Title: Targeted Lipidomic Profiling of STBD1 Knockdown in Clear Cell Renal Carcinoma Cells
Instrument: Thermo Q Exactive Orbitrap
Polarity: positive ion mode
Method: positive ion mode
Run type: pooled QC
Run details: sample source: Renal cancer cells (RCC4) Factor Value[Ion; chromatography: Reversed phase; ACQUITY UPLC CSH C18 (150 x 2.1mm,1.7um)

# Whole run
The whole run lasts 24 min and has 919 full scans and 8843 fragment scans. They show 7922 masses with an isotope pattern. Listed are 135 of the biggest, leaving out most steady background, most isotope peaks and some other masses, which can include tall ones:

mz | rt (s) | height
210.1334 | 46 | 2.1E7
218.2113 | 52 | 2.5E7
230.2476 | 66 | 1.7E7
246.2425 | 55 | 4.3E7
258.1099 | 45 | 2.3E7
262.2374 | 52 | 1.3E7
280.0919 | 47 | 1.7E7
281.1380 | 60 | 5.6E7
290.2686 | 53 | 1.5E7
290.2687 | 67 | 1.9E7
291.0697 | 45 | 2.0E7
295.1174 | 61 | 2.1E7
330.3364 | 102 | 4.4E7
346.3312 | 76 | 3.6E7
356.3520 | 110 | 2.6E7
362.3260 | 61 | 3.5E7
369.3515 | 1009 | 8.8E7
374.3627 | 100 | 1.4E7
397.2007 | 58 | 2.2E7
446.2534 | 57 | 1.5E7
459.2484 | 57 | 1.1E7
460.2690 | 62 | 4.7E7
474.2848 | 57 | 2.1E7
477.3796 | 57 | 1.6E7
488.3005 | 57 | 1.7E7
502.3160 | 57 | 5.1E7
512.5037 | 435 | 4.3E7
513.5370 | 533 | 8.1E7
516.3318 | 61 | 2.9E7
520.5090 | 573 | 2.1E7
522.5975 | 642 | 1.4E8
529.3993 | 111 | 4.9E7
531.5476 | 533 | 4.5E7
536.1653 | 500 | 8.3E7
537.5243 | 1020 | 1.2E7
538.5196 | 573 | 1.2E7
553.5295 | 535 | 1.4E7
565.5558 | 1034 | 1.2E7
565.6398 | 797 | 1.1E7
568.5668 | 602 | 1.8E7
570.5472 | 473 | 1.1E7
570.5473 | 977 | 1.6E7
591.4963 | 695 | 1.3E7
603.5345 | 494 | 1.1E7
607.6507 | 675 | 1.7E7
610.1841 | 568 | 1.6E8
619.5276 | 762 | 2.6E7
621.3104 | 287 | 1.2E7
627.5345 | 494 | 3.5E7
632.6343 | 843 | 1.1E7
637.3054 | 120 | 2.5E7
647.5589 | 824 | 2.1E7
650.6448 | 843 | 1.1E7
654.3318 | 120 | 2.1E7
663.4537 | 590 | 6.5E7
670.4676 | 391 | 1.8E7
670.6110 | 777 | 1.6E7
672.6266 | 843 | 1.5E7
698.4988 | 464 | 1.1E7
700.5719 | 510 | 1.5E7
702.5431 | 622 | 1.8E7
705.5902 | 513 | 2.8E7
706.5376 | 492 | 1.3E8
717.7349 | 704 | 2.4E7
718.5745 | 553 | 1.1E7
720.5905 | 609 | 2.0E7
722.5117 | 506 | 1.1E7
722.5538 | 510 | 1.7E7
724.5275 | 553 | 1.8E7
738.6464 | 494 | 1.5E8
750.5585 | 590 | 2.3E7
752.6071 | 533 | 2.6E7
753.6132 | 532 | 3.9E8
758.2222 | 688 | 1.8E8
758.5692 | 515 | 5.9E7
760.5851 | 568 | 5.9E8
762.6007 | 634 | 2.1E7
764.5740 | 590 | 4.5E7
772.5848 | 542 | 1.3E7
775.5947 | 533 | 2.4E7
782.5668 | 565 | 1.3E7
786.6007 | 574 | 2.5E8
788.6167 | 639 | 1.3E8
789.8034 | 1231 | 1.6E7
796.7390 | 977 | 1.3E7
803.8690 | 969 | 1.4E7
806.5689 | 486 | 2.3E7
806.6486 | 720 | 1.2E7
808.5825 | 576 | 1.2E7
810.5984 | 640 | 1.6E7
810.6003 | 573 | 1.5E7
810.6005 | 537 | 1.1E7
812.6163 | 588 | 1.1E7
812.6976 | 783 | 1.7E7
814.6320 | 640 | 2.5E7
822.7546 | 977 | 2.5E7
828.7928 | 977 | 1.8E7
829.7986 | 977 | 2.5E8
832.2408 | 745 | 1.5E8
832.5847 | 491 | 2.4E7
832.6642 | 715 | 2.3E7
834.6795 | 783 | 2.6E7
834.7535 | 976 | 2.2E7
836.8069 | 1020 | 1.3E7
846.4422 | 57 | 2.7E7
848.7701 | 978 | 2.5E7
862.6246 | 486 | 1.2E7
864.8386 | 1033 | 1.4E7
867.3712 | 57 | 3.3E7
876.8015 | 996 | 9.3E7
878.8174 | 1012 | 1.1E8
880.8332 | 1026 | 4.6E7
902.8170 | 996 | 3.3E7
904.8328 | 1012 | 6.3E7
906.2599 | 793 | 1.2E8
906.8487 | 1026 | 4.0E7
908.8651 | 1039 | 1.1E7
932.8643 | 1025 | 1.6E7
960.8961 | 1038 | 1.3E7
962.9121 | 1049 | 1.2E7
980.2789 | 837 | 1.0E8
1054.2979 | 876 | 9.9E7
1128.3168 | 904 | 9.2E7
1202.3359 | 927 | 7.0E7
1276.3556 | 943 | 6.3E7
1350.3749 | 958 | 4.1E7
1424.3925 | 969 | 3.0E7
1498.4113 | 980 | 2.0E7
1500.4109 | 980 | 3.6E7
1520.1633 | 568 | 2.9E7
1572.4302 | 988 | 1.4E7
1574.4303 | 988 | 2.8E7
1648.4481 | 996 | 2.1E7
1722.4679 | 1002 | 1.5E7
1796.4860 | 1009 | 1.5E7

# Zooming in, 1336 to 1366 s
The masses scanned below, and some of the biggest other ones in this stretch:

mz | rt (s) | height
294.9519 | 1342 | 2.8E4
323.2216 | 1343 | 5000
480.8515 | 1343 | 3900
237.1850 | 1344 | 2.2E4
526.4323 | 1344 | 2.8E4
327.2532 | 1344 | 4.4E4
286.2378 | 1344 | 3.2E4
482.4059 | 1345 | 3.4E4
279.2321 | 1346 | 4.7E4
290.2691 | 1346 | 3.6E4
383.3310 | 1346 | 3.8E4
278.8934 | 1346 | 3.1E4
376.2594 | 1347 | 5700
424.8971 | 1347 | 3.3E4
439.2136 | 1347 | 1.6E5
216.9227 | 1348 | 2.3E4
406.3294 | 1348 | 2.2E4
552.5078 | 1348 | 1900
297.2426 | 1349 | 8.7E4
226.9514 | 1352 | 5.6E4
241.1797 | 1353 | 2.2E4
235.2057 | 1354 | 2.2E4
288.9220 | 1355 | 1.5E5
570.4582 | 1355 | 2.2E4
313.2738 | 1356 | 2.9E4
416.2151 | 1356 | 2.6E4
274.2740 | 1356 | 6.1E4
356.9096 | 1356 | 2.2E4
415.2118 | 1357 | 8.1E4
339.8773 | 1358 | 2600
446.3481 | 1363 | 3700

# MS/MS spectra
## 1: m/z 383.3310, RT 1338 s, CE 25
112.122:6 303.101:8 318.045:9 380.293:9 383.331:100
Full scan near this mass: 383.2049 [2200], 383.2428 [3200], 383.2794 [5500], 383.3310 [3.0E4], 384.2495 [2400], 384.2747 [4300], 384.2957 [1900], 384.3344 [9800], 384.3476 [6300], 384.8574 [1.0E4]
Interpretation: Tentative composition C27H43O+. This scan alone may not settle the call.

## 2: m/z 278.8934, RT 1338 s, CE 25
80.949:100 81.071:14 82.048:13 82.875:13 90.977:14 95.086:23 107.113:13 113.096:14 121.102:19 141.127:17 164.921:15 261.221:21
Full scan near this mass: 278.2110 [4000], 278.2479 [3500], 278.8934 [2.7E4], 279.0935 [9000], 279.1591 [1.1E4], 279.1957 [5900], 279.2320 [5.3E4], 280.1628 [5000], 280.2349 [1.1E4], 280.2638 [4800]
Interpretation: Reads as inorganic or metal-containing ion. This scan alone may not settle the call. The spectrum may be mixed.

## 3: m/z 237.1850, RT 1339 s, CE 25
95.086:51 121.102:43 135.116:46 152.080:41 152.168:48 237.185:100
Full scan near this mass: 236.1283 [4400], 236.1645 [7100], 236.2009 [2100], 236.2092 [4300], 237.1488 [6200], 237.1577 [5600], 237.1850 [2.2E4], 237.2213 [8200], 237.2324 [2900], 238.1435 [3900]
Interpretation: Ion formula C15H25O2+; adduct and structure open.
Structure candidates for C15H24O2 [M+H]+, most likely first:
[4-(4-methylpent-3-enyl)cyclohex-3-en-1-yl]methyl acetate, CC(=O)OCC1CC=C(CCC=C(C)C)CC1 0.27
4-(2-adamantyl)pentanoic acid, CC(CCC(=O)O)C1C2CC3CC(C2)CC1C3 0.04
4-(1-adamantyl)pentanoic acid, CC(CCC(=O)O)C12CC3CC(CC(C3)C1)C2 0.04
not listed 0.65
Assigned peaks:
95.086 = C7H11+
121.102 = C9H13+
135.116 = C10H15+
237.185 = precursor

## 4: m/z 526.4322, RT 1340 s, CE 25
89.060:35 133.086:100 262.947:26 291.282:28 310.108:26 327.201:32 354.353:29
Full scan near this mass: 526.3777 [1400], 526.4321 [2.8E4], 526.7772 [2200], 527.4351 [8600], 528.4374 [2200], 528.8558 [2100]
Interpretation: Ion formula C27H60NO8+; adduct and structure open. This scan alone may not settle the call.

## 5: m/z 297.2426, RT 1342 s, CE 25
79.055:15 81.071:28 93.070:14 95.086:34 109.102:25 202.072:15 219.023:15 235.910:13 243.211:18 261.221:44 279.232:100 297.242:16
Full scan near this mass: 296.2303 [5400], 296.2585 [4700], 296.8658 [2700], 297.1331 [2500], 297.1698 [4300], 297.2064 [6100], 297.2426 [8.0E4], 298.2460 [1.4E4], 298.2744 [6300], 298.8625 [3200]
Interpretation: Ion formula C18H33O3+; adduct and structure open.

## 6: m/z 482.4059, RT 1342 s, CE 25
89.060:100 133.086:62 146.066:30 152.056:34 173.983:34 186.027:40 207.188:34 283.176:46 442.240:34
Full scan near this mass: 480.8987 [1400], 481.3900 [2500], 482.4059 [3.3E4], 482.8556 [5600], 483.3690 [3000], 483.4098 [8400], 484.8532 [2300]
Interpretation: Ion formula C25H56NO7+; adduct and structure open. Class: Organooxygen compounds. This scan alone may not settle the call.
Assigned peaks:
152.056 = C4H10NO5+
283.176 = C12H27O7+

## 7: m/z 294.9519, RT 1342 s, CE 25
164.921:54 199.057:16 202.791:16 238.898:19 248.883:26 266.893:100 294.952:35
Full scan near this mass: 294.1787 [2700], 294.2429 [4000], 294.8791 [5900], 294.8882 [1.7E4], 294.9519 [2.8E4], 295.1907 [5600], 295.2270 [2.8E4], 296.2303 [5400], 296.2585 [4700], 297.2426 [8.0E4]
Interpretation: Reads as inorganic or metal-containing ion. The spectrum may be mixed.

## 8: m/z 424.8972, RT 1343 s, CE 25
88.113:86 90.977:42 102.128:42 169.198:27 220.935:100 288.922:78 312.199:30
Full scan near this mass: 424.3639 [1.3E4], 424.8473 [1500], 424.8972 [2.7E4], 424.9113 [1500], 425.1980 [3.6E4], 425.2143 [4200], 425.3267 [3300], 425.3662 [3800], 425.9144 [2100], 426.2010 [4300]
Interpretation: Reads as inorganic or metal-containing ion. The spectrum may be mixed.

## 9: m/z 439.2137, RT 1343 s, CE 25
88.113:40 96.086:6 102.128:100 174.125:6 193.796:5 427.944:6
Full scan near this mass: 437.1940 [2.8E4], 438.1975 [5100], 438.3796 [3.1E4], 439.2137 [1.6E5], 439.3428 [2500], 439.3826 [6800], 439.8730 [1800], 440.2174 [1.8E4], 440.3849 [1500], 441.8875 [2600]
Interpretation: By mass alone: 174.125 C7H16N3O2+, 102.128 C6H16N+, 88.113 C5H14N+. Candidate ion formulas, none certain: C15H31N6O9+ 0.24. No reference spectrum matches.

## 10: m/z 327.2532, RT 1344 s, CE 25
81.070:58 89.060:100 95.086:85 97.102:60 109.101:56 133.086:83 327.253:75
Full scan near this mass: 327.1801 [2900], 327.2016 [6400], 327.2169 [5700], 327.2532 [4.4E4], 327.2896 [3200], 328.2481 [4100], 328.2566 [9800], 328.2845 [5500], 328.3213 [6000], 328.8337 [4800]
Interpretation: Ion formula C19H35O4+; adduct and structure open.
Assigned peaks:
81.070 = C6H9+
95.086 = C7H11+
97.102 = C7H13+
109.101 = C8H13+
327.253 = precursor

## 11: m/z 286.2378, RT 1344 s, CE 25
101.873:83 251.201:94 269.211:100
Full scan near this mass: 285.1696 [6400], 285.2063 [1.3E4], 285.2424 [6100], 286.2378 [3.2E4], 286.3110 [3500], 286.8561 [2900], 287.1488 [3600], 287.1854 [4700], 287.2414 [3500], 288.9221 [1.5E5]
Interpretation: Ion formula C16H32NO3+; adduct and structure open.

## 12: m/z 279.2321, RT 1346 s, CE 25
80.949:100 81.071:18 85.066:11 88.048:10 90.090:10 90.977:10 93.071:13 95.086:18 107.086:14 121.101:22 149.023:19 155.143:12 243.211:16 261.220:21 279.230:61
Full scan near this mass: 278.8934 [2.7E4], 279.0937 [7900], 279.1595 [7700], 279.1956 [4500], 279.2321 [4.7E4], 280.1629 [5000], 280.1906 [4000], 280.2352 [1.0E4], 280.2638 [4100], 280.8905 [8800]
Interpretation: By mass alone: 155.143 C10H19O+, 121.101 C9H13+, 107.086 C8H11+, 95.086 C7H11+, 93.071 C7H9+, 81.071 C6H9+. No confident formula. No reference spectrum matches. The spectrum may be mixed.

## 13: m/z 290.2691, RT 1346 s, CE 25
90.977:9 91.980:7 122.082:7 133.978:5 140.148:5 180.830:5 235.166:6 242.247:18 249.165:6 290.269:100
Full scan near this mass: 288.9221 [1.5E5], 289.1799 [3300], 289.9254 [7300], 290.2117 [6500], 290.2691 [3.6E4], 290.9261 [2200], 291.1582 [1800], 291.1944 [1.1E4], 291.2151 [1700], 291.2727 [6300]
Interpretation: Tentative composition C16H36NO3+.

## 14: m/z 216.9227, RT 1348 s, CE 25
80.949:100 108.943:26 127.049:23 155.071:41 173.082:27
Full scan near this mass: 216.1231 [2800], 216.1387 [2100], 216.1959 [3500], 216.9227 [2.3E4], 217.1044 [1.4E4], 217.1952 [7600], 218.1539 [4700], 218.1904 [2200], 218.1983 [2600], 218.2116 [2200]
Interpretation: Probably not a sample metabolite as such: salt cluster ion, C2H2O4ClNa4+. This scan alone may not settle the call. The spectrum may be mixed.

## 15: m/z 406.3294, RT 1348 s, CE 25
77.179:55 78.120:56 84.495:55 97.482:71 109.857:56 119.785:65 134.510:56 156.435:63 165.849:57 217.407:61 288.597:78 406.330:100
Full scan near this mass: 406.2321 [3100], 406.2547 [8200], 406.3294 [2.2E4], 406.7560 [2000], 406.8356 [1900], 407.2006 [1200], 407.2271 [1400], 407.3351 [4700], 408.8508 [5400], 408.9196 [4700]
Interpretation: Tentative composition C23H45NNaO3+. Another ion of the same compound would help confirm this. Much of the strong signal is not assigned to this ion.

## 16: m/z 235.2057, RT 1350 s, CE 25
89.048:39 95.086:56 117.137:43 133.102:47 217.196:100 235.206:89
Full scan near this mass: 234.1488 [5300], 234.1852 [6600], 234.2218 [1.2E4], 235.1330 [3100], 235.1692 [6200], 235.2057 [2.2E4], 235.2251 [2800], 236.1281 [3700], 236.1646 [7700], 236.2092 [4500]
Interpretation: Ion formula C16H27O+; adduct and structure open.
Assigned peaks:
95.086 = C7H11+
133.102 = C10H13+
217.196 = C16H25+ (H2O lost)
235.206 = precursor

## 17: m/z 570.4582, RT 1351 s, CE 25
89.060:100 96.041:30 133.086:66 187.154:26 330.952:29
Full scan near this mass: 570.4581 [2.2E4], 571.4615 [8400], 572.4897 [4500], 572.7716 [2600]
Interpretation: Tentative composition C29H64NO9+.
Assigned peaks:
89.060 = C4H9O2+
133.086 = C6H13O3+

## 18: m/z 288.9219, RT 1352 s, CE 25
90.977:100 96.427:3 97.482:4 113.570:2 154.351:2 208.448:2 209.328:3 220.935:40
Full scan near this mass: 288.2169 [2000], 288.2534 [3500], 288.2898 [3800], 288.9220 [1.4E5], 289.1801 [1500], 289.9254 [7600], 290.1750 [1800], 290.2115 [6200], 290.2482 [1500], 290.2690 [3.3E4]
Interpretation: Reads as inorganic or metal-containing ion. This scan alone may not settle the call.

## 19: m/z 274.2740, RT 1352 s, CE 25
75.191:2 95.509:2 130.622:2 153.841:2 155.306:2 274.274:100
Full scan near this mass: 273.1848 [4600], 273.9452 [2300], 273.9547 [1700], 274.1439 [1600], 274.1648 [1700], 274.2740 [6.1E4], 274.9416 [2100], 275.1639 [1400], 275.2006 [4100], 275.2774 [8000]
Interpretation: Tentative composition C16H36NO2+. This scan alone may not settle the call.

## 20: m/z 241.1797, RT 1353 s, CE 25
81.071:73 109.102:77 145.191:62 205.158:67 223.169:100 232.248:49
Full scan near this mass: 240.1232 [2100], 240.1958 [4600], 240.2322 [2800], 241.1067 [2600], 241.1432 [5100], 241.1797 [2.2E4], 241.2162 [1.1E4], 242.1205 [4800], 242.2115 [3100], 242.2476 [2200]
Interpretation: Tentative composition C14H25O3+. This scan alone may not settle the call. The spectrum may be mixed.

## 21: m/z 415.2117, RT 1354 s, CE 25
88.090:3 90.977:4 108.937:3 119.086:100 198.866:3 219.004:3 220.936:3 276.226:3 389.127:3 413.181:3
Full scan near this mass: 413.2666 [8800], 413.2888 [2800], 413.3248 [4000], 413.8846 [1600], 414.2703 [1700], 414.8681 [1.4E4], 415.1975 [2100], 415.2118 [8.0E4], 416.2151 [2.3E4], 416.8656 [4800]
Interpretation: Tentative composition C24H31O6+. This scan alone may not settle the call.
Structure candidates, most likely first:
Schizandrin, COc1cc2c(c(OC)c1OC)-c1c(cc(OC)c(OC)c1OC)CC(C)(O)C(C)C2 as [M+H-H2O]+ 0.28
Dimethyldibenzylidene sorbitol, Cc1ccc(C2OC3COC(c4ccc(C)c(C)c4)OC3C(C(O)CO)O2)cc1C as [M+H]+ 0.06
CCc1ccc(C2OC3COC(c4ccc(CC)cc4)OC3C(C(O)CO)O2)cc1 as [M+H]+ 0.03
not listed 0.63
Assigned peaks:
119.086 = C9H11+

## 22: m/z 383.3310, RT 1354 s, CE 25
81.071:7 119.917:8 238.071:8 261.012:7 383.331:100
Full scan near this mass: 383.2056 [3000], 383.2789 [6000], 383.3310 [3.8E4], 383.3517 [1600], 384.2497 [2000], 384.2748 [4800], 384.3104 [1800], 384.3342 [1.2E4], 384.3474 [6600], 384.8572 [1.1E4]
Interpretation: Tentative composition C27H43O+. This scan alone may not settle the call.

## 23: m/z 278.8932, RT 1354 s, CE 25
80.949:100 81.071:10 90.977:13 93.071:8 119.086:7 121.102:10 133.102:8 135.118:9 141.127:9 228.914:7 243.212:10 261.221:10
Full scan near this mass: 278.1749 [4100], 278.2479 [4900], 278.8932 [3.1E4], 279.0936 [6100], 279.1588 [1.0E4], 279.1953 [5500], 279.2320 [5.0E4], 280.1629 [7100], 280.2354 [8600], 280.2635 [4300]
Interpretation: Reads as inorganic or metal-containing ion. This scan alone may not settle the call. The spectrum may be mixed.

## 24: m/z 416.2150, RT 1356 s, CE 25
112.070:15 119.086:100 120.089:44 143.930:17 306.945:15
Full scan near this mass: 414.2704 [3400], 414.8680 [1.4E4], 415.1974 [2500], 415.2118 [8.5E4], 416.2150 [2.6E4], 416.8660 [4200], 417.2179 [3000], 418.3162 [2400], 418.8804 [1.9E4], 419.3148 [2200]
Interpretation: Tentative composition C24H31O6+. The selected precursor is its M+1 isotope peak.

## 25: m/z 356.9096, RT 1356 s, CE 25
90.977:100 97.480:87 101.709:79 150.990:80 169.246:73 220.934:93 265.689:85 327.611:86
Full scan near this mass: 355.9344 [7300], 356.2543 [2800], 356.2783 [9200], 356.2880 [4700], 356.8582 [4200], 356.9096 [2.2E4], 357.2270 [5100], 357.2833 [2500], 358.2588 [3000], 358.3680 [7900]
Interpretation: Reads as inorganic or metal-containing ion. This scan alone may not settle the call.

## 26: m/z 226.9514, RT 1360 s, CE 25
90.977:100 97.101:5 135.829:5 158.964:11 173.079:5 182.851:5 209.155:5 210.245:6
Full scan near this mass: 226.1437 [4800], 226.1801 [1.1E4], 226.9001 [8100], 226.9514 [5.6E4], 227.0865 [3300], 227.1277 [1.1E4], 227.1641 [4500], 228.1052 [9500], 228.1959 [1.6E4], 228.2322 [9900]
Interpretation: Reads as salt cluster ion.

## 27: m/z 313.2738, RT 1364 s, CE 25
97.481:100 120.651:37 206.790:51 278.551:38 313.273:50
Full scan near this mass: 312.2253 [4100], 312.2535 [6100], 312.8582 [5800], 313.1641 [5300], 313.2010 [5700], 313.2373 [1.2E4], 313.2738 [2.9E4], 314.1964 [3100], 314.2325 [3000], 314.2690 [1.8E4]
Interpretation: Tentative composition C19H37O3+. This scan alone may not settle the call. Much of the strong signal is not assigned to this ion.

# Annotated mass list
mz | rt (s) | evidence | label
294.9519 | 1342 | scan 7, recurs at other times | probably an inorganic or metal-containing ion (perhaps background, or a peak's tail)
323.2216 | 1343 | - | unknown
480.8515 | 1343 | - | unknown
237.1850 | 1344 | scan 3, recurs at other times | C15H25O2+ (perhaps background, or a peak's tail)
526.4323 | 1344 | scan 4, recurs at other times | probably C27H60NO8+ (perhaps background, or a peak's tail)
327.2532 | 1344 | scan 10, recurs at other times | C19H35O4+ (perhaps background, or a peak's tail)
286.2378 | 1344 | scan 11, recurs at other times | probably C16H32NO3+ (perhaps background, or a peak's tail)
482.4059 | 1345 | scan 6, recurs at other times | probably C25H56NO7+ (perhaps background, or a peak's tail)
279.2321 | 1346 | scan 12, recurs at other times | unknown (perhaps background, or a peak's tail)
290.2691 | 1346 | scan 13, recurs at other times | tentatively C16H36NO3+ (perhaps background, or a peak's tail)
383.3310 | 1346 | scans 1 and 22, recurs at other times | tentatively C27H43O+ (perhaps background, or a peak's tail)
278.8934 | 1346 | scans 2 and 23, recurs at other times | probably an inorganic or metal-containing ion (perhaps background, or a peak's tail)
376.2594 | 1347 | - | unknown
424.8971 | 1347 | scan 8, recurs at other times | probably an inorganic or metal-containing ion (perhaps background, or a peak's tail)
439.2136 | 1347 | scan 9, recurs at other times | unknown (perhaps background, or a peak's tail)
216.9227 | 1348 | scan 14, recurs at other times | probably a salt cluster ion (perhaps background, or a peak's tail)
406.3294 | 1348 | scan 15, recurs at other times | tentatively C23H45NNaO3+ (the spectrum may be mixed) (perhaps background, or a peak's tail)
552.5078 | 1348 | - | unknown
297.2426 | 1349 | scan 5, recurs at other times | probably C18H33O3+ (perhaps background, or a peak's tail)
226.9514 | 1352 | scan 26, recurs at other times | probably a salt cluster ion (perhaps background, or a peak's tail)
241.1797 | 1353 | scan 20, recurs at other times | tentatively C14H25O3+ (the spectrum may be mixed) (perhaps background, or a peak's tail)
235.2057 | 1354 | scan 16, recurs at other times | C16H27O+ (perhaps background, or a peak's tail)
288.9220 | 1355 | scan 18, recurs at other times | probably an inorganic or metal-containing ion (perhaps background, or a peak's tail)
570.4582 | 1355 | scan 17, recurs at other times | tentatively C29H64NO9+ (perhaps background, or a peak's tail)
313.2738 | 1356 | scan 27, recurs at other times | tentatively C19H37O3+ (the spectrum may be mixed) (perhaps background, or a peak's tail)
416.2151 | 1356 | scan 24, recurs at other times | perhaps an isotope peak of C24H31O6+ (perhaps background, or a peak's tail)
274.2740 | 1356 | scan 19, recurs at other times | tentatively C16H36NO2+ (perhaps background, or a peak's tail)
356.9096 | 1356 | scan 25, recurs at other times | probably an inorganic or metal-containing ion (perhaps background, or a peak's tail)
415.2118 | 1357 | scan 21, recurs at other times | tentatively C24H31O6+ (perhaps background, or a peak's tail)
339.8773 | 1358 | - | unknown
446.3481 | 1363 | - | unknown